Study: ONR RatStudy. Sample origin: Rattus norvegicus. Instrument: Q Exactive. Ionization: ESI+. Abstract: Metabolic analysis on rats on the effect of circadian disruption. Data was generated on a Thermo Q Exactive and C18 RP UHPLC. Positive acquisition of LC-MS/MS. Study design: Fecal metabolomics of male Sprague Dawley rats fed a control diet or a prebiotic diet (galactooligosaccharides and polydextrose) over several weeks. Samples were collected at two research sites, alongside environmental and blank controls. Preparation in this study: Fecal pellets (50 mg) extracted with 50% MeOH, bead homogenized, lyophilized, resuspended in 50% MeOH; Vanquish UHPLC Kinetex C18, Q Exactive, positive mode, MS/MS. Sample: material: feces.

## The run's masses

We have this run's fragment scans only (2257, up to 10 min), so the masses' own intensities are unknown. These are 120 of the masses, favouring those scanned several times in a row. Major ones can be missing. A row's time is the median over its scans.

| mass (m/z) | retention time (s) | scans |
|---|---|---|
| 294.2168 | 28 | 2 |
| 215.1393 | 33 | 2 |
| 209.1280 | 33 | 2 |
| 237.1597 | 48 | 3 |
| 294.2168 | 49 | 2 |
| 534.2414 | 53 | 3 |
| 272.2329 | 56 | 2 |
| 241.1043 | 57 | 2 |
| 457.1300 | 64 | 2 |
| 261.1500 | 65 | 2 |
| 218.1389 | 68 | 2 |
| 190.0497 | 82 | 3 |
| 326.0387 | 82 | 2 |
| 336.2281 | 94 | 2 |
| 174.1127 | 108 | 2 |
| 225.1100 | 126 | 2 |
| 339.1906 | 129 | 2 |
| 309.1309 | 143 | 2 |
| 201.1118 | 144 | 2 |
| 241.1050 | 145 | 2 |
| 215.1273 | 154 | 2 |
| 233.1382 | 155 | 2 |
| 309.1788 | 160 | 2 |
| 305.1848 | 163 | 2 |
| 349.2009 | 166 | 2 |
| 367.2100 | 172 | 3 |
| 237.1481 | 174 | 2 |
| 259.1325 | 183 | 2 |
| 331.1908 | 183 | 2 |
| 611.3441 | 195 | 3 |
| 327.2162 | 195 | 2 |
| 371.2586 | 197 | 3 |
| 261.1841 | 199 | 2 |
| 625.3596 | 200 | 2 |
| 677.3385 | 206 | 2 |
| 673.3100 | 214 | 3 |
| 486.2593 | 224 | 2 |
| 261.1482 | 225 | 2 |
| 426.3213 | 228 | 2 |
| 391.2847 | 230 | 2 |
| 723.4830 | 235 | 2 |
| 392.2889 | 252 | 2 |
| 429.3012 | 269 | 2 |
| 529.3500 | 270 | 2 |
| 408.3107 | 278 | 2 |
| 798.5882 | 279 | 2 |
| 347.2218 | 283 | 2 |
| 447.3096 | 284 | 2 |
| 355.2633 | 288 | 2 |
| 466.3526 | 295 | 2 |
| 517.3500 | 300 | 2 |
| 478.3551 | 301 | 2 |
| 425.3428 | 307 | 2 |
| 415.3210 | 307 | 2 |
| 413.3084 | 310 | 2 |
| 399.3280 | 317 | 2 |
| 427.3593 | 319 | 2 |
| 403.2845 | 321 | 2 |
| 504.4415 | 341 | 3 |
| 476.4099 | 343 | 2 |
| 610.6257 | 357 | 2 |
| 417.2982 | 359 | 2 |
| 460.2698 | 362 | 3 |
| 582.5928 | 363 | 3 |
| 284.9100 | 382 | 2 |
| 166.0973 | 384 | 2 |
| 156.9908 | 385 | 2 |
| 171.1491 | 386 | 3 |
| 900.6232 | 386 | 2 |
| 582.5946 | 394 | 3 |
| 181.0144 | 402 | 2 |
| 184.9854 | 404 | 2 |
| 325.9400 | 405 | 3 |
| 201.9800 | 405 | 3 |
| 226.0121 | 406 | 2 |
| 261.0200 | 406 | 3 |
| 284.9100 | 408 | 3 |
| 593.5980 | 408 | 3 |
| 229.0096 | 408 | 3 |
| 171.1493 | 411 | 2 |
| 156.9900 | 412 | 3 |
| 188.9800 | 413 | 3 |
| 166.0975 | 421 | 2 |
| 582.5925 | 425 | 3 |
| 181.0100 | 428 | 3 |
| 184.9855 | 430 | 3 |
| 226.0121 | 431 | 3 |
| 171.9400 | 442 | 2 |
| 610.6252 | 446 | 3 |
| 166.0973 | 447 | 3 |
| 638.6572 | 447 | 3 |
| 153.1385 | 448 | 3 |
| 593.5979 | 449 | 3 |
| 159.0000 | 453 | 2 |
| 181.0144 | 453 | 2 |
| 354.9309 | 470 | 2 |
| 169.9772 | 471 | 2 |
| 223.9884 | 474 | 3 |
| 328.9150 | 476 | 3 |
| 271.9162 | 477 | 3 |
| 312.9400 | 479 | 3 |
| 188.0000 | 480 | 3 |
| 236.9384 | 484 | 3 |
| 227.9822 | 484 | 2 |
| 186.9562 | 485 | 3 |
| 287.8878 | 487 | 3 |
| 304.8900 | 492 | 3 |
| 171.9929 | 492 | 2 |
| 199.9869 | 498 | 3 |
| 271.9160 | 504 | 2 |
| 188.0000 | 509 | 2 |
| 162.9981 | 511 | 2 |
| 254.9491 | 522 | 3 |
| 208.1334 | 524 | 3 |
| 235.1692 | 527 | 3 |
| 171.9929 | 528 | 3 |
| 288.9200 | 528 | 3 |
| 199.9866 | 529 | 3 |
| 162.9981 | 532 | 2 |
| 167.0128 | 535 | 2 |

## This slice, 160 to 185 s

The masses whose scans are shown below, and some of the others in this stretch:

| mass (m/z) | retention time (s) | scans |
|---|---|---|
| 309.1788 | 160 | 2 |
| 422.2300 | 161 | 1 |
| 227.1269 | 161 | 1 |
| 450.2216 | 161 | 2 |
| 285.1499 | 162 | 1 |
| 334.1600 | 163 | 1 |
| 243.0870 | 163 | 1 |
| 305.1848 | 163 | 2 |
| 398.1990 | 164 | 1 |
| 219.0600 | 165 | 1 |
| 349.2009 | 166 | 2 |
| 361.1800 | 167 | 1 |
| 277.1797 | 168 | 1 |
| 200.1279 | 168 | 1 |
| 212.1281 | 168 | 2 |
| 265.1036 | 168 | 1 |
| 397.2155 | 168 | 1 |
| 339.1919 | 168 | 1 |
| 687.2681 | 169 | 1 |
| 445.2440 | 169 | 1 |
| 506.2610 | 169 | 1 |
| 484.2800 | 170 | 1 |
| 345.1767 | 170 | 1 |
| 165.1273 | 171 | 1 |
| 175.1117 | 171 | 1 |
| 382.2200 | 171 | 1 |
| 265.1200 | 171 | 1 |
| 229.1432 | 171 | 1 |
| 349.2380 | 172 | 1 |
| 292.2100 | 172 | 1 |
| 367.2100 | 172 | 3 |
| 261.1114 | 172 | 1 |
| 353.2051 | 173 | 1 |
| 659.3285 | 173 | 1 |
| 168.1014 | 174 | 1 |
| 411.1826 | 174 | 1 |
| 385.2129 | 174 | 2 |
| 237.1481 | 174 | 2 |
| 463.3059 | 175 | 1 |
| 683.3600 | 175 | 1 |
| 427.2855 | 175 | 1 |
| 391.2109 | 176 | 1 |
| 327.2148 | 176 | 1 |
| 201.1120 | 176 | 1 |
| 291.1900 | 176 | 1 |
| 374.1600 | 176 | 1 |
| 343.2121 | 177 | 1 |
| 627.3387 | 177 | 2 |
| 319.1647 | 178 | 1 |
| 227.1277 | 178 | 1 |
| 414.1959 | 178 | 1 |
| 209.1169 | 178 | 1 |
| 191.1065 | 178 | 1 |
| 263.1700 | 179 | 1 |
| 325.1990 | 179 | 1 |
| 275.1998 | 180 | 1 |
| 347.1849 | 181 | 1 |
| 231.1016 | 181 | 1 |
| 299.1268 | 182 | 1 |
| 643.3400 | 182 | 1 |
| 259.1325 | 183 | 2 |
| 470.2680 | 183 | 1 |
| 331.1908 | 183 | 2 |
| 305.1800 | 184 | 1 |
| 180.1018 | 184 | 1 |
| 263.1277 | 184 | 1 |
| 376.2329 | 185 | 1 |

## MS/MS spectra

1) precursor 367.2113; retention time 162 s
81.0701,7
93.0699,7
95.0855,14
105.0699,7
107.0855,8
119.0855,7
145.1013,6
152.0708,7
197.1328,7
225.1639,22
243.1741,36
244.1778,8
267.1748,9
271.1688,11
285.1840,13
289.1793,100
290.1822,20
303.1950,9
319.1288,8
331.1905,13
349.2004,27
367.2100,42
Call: Peaks explained: 349.2004 C20H29O5+, 289.1793 C18H25O3+, 285.1840 C19H25O2+, 243.1741 C17H23O+, 225.1639 C17H21+, 95.0855 C7H11+. Ion formula C20H31O6+; adduct and structure open.

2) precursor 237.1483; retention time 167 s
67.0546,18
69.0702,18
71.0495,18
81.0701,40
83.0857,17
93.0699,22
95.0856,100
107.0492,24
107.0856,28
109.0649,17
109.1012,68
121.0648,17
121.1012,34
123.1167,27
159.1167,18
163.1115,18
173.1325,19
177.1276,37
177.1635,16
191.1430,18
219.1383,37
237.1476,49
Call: Assigned product ions: 109.1012 C8H13+, 95.0856 C7H11+, 81.0701 C6H9+. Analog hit: 2-(6-hydroxy-6-methyloctyl)-2H-furan-5-one | CCC(C)(O)CCCCCC1C=CC(=O)O1 | [M+H-H2O]+ | delta +27.9949 | +CO. Ion formula C14H21O3+. The scaffold is a hypothesis.

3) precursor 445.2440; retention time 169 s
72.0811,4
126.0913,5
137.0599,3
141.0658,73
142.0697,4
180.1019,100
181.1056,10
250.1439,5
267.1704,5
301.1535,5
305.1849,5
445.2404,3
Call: Ranked ion formulas (unconfirmed): C23H33N4O5+, score 0.13. Fragments with one fitting formula: 141.0658 C6H9N2O2+.

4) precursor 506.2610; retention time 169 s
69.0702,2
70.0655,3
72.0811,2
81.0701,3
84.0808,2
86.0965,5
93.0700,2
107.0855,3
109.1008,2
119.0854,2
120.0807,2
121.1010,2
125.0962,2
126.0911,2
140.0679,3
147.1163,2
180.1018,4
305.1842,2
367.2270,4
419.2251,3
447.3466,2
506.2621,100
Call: Ion formula probably C27H37N3NaO5+. Another ion of the same compound would help confirm this.

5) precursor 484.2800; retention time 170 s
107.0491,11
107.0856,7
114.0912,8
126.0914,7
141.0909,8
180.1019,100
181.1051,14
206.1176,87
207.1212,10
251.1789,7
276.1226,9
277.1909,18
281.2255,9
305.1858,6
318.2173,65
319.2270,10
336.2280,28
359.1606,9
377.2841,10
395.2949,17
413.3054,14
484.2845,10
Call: [M+H]+ of C27H37N3O5; best candidate, uncertain: CC(=O)NCCCCN(CCCNC(=O)CCc1ccc(O)cc1)C(=O)CCc1ccc(O)cc1. A better scan would help confirm this.
Ranked candidates for C27H37N3O5 [M+H]+: CC(=O)NCCCCN(CCCNC(=O)CCc1ccc(O)cc1)C(=O)CCc1ccc(O)cc1, p=57%; something else, p=43%

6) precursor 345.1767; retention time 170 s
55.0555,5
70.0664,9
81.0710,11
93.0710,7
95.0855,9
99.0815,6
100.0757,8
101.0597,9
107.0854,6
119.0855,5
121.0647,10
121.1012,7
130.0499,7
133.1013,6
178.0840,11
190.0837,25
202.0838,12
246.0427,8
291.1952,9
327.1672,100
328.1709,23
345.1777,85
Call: Ranked ion formulas (unconfirmed): C14H25N4O6+, score 0.33. Losses from the precursor: H2O to 327.1672. Fragments with one fitting formula: 130.0499 C5H8NO3+, 107.0854 C8H11+, 99.0815 C6H11O+, 95.0855 C7H11+, 93.0710 C7H9+.

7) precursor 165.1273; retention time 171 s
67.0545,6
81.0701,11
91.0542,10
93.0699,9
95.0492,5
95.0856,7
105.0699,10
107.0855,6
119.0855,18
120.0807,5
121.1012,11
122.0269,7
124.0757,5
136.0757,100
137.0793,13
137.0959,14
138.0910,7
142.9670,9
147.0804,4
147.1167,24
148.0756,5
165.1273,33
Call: Ion formula C11H17O+; adduct and structure open. Possibly formed in the source.

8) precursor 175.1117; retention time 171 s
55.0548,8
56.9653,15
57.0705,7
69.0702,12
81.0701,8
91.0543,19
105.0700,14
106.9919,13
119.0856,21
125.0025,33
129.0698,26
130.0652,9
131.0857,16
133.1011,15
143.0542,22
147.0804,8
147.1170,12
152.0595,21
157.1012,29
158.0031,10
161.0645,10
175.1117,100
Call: Fragments: 157.1012 C12H13+, 129.0698 C10H9+. Ion formula probably C12H15O+. Possibly formed in the source.

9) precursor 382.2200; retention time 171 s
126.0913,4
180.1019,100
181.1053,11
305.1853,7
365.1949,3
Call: Ion formula probably C20H32NO6+. This spectrum alone may not be enough to confirm it.

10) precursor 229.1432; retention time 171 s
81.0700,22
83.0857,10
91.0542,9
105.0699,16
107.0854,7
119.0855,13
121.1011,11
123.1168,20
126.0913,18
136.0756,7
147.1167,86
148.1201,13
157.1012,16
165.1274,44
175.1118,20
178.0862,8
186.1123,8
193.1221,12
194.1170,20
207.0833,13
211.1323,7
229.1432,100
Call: Peaks explained: 165.1274 C11H17O+, 147.1167 C11H15+. Tentatively the lipid FA 12:2;O2 (C12H20O4, [M+H]+).

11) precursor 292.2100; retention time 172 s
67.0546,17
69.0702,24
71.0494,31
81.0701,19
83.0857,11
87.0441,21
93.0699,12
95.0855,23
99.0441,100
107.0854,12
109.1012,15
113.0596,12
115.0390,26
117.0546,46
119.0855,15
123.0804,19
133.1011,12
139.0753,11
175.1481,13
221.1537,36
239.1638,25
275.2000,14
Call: Fragment formulas: 221.1537 C14H21O2+, 117.0546 C5H9O3+, 99.0441 C5H7O2+. Tentatively the lipid FA 14:1;O3 (C14H26O5, [M+NH4]+).

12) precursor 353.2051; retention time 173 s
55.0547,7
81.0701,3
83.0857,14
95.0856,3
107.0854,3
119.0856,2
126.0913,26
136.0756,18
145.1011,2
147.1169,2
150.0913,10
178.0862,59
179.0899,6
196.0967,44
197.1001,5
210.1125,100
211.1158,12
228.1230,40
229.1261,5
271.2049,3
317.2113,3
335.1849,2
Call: Fragments with one fitting formula: 83.0857 C6H11+, 55.0547 C4H7+.

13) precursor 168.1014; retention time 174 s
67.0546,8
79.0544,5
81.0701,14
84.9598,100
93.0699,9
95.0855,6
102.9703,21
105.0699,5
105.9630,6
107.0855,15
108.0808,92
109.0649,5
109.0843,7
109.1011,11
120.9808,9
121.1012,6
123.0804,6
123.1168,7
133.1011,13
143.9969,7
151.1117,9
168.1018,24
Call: Ion formula probably C9H14NO2+.

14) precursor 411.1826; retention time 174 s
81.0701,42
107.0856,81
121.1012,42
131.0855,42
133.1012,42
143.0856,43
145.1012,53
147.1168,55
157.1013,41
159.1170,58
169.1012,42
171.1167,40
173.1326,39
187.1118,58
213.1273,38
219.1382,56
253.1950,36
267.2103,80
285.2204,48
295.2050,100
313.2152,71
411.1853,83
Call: Ranked ion formulas (unconfirmed): C21H31O6S+, score 0.26. Fragments with one fitting formula: 159.1170 C12H15+, 147.1168 C11H15+, 145.1012 C11H13+, 143.0856 C11H11+, 107.0856 C8H11+.

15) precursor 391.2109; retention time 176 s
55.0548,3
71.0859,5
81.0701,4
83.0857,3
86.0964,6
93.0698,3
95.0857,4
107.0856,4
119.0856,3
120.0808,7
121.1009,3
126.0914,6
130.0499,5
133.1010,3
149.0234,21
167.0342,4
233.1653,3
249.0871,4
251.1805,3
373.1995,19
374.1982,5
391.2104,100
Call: Losses from the precursor: H2O to 373.1995. Fragments with one fitting formula: 130.0499 C5H8NO3+, 120.0808 C8H10N+, 86.0964 C5H12N+, 81.0701 C6H9+, 71.0859 C5H11+. Commonly read as 120.0808 (phenylalanine immonium), 86.0964 (leucine or isoleucine immonium), though other structures fit.

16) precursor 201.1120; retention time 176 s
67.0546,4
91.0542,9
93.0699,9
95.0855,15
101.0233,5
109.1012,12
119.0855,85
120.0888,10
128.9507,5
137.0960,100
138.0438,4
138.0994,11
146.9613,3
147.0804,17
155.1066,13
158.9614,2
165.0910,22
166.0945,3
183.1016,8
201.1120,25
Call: Assigned product ions: 165.0910 C10H13O2+, 155.1066 C9H15O2+, 147.0804 C10H11O+, 137.0960 C9H13O+, 119.0855 C9H11+, 95.0855 C7H11+. Ion formula C10H17O4+; adduct and structure open.

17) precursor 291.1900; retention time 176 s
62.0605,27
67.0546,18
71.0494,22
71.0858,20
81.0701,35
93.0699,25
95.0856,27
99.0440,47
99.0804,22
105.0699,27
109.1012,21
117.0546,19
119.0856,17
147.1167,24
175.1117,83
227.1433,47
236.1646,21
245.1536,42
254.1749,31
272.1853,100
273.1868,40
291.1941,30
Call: Fragments with one fitting formula: 105.0699 C8H9+, 95.0856 C7H11+, 93.0699 C7H9+, 81.0701 C6H9+, 62.0605 C2H8NO+.

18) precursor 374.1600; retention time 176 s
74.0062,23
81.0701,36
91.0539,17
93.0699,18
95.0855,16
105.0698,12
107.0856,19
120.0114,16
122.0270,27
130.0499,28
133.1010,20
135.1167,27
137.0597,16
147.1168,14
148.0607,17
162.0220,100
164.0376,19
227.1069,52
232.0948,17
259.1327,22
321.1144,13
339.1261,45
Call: Ion formula probably C20H24NO6+. A better scan would help confirm this.

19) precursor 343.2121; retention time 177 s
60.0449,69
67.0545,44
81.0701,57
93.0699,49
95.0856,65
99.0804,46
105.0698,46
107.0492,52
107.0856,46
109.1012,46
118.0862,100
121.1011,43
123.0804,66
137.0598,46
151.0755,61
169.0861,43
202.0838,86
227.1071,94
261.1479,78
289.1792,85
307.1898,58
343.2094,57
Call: Likely formula C18H30O6 ([M+H]+, ion C18H31O6+). A better scan would help confirm this.

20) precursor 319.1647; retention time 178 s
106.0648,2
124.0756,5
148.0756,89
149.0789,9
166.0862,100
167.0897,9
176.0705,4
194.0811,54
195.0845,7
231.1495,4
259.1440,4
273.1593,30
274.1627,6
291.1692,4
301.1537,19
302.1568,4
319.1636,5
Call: Assigned ions: 194.0811 C10H12NO3+, 166.0862 C9H12NO2+, 148.0756 C9H10NO+. Likely formula C17H22N2O4 ([M+H]+, ion C17H23N2O4+).

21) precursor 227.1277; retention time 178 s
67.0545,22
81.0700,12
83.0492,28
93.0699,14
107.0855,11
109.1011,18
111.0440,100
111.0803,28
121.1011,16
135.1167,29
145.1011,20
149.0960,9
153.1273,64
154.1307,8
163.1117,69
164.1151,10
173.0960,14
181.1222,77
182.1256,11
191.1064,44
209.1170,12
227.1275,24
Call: Assigned product ions: 191.1064 C12H15O2+, 181.1222 C11H17O2+, 163.1117 C11H15O+, 153.1273 C10H17O+, 135.1167 C10H15+, 111.0440 C6H7O2+. Ion formula C12H19O4+; adduct and structure open.

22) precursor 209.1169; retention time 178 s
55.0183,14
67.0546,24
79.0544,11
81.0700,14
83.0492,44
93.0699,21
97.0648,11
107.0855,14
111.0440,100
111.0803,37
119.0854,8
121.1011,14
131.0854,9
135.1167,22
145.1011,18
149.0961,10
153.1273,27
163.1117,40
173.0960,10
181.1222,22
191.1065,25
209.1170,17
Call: Assigned product ions: 191.1065 C12H15O2+, 163.1117 C11H15O+, 153.1273 C10H17O+, 111.0803 C7H11O+, 111.0440 C6H7O2+, 83.0492 C5H7O+. Ion formula C12H17O3+; adduct and structure open.

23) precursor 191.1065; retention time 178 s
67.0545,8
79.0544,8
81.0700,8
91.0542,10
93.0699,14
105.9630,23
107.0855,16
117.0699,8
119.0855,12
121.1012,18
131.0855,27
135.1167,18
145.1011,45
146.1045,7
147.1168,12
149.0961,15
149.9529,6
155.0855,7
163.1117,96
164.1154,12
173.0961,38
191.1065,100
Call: Peaks explained: 173.0961 C12H13O+, 163.1117 C11H15O+, 145.1011 C11H13+. Ion formula C12H15O2+; adduct and structure open.

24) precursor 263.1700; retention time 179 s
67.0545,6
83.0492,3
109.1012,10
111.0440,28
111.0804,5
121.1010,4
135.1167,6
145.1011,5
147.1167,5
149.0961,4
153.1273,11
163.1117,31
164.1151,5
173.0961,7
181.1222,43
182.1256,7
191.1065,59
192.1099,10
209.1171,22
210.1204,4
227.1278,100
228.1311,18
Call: Not annotated.

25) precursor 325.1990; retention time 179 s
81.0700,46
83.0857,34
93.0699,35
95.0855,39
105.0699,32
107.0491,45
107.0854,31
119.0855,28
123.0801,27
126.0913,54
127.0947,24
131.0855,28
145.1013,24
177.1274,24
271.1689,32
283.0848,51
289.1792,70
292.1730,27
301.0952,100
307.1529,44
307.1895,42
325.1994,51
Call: Peaks explained: 307.1895 C18H27O4+, 289.1792 C18H25O3+, 107.0491 C7H7O+, 95.0855 C7H11+, 93.0699 C7H9+, 81.0700 C6H9+. Ion formula probably C18H29O5+.

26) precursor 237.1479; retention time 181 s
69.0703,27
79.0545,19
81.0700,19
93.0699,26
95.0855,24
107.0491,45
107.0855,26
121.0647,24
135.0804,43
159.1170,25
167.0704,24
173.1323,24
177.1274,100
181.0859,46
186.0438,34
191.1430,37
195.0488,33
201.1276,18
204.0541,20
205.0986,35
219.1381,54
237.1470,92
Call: Losses from the precursor: H2O to 219.1381, CH2O2 to 191.1430, C4H8 to 181.0859, C2H4O2 to 177.1274. Fragments with one fitting formula: 159.1170 C12H15+, 107.0855 C8H11+, 95.0855 C7H11+, 93.0699 C7H9+, 69.0703 C5H9+.

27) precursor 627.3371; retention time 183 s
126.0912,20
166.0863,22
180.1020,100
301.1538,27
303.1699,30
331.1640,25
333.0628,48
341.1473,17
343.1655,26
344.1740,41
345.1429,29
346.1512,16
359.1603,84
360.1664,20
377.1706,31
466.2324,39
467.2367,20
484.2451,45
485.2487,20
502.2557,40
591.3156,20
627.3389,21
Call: Assigned ions: 466.2324 C26H32N3O5+, 377.1706 C19H25N2O6+, 359.1603 C19H23N2O5+, 344.1740 C22H22N3O+, 303.1699 C17H23N2O3+, 180.1020 C10H14NO2+. Likely formula C33H46N4O8 ([M+H]+, ion C33H47N4O8+).

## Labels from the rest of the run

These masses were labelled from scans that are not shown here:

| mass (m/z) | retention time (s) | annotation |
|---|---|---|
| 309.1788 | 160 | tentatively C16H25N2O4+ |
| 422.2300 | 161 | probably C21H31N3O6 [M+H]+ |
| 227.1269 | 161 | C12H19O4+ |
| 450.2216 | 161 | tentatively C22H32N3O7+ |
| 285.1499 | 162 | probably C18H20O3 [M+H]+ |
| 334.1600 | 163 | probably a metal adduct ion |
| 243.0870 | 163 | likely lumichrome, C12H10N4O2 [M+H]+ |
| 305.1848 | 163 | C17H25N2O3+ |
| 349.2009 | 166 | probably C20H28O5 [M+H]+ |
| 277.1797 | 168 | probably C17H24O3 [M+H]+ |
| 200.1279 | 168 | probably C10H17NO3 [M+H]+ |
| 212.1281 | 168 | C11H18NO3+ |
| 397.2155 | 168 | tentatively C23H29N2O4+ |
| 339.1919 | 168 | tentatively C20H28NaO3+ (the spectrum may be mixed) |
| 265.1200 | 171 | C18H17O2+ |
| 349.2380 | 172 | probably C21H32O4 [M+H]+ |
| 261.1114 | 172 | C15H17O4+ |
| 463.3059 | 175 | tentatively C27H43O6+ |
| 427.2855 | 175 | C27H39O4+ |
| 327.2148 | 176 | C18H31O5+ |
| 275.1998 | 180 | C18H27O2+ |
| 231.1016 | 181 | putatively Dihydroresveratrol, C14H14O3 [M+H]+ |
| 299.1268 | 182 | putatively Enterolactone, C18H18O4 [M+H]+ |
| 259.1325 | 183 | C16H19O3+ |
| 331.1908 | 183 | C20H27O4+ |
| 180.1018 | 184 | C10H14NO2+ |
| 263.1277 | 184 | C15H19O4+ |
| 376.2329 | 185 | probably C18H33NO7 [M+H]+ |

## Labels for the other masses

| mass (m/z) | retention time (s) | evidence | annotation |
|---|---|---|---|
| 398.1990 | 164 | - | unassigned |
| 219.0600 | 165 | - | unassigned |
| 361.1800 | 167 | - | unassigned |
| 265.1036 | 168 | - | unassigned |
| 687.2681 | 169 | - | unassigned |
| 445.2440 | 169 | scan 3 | unassigned |
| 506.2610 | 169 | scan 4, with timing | probably [M+Na]+ of the molecule that gives 484.2800 (C27H37N3O5) |
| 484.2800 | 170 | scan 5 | tentatively CC(=O)NCCCCN(CCCNC(=O)CCc1ccc(O)cc1)C(=O)CCc1ccc(O)cc1, C27H37N3O5 [M+H]+ |
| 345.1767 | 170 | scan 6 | unassigned |
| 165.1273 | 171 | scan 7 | probably C11H17O+ |
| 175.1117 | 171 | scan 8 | tentatively C12H15O+ |
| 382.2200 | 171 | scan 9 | tentatively C20H32NO6+ |
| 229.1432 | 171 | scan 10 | tentatively FA 12:2;O2, C12H20O4 [M+H]+ |
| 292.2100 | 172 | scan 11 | tentatively FA 14:1;O3, C14H26O5 [M+NH4]+ |
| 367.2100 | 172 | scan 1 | C20H31O6+ |
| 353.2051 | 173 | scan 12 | unassigned |
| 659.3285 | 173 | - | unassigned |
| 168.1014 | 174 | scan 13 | tentatively C9H14NO2+ |
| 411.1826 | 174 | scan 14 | unassigned |
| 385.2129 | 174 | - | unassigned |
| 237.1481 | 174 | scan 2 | C14H21O3+ |
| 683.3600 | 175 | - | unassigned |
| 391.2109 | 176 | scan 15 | unassigned |
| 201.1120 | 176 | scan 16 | C10H17O4+ |
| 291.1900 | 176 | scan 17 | unassigned |
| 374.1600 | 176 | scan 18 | tentatively C20H24NO6+ |
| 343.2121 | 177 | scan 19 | probably C18H30O6 [M+H]+ |
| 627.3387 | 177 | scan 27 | probably C33H46N4O8 [M+H]+ |
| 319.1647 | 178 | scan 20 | probably C17H22N2O4 [M+H]+ |
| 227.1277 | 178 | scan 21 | C12H19O4+ |
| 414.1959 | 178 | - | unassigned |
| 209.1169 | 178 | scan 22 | C12H17O3+ |
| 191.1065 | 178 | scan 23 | C12H15O2+ |
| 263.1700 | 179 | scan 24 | unassigned |
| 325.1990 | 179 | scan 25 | tentatively C18H29O5+ |
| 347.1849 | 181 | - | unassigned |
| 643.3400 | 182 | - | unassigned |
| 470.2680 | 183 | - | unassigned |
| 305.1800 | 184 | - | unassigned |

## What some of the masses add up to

- At 170 s, 2 masses probably come from one molecule, tentatively CC(=O)NCCCCN(CCCNC(=O)CCc1ccc(O)cc1)C(=O)CCc1ccc(O)cc1 (C27H37N3O5): 484.2800 [M+H]+ and 506.2610 [M+Na]+.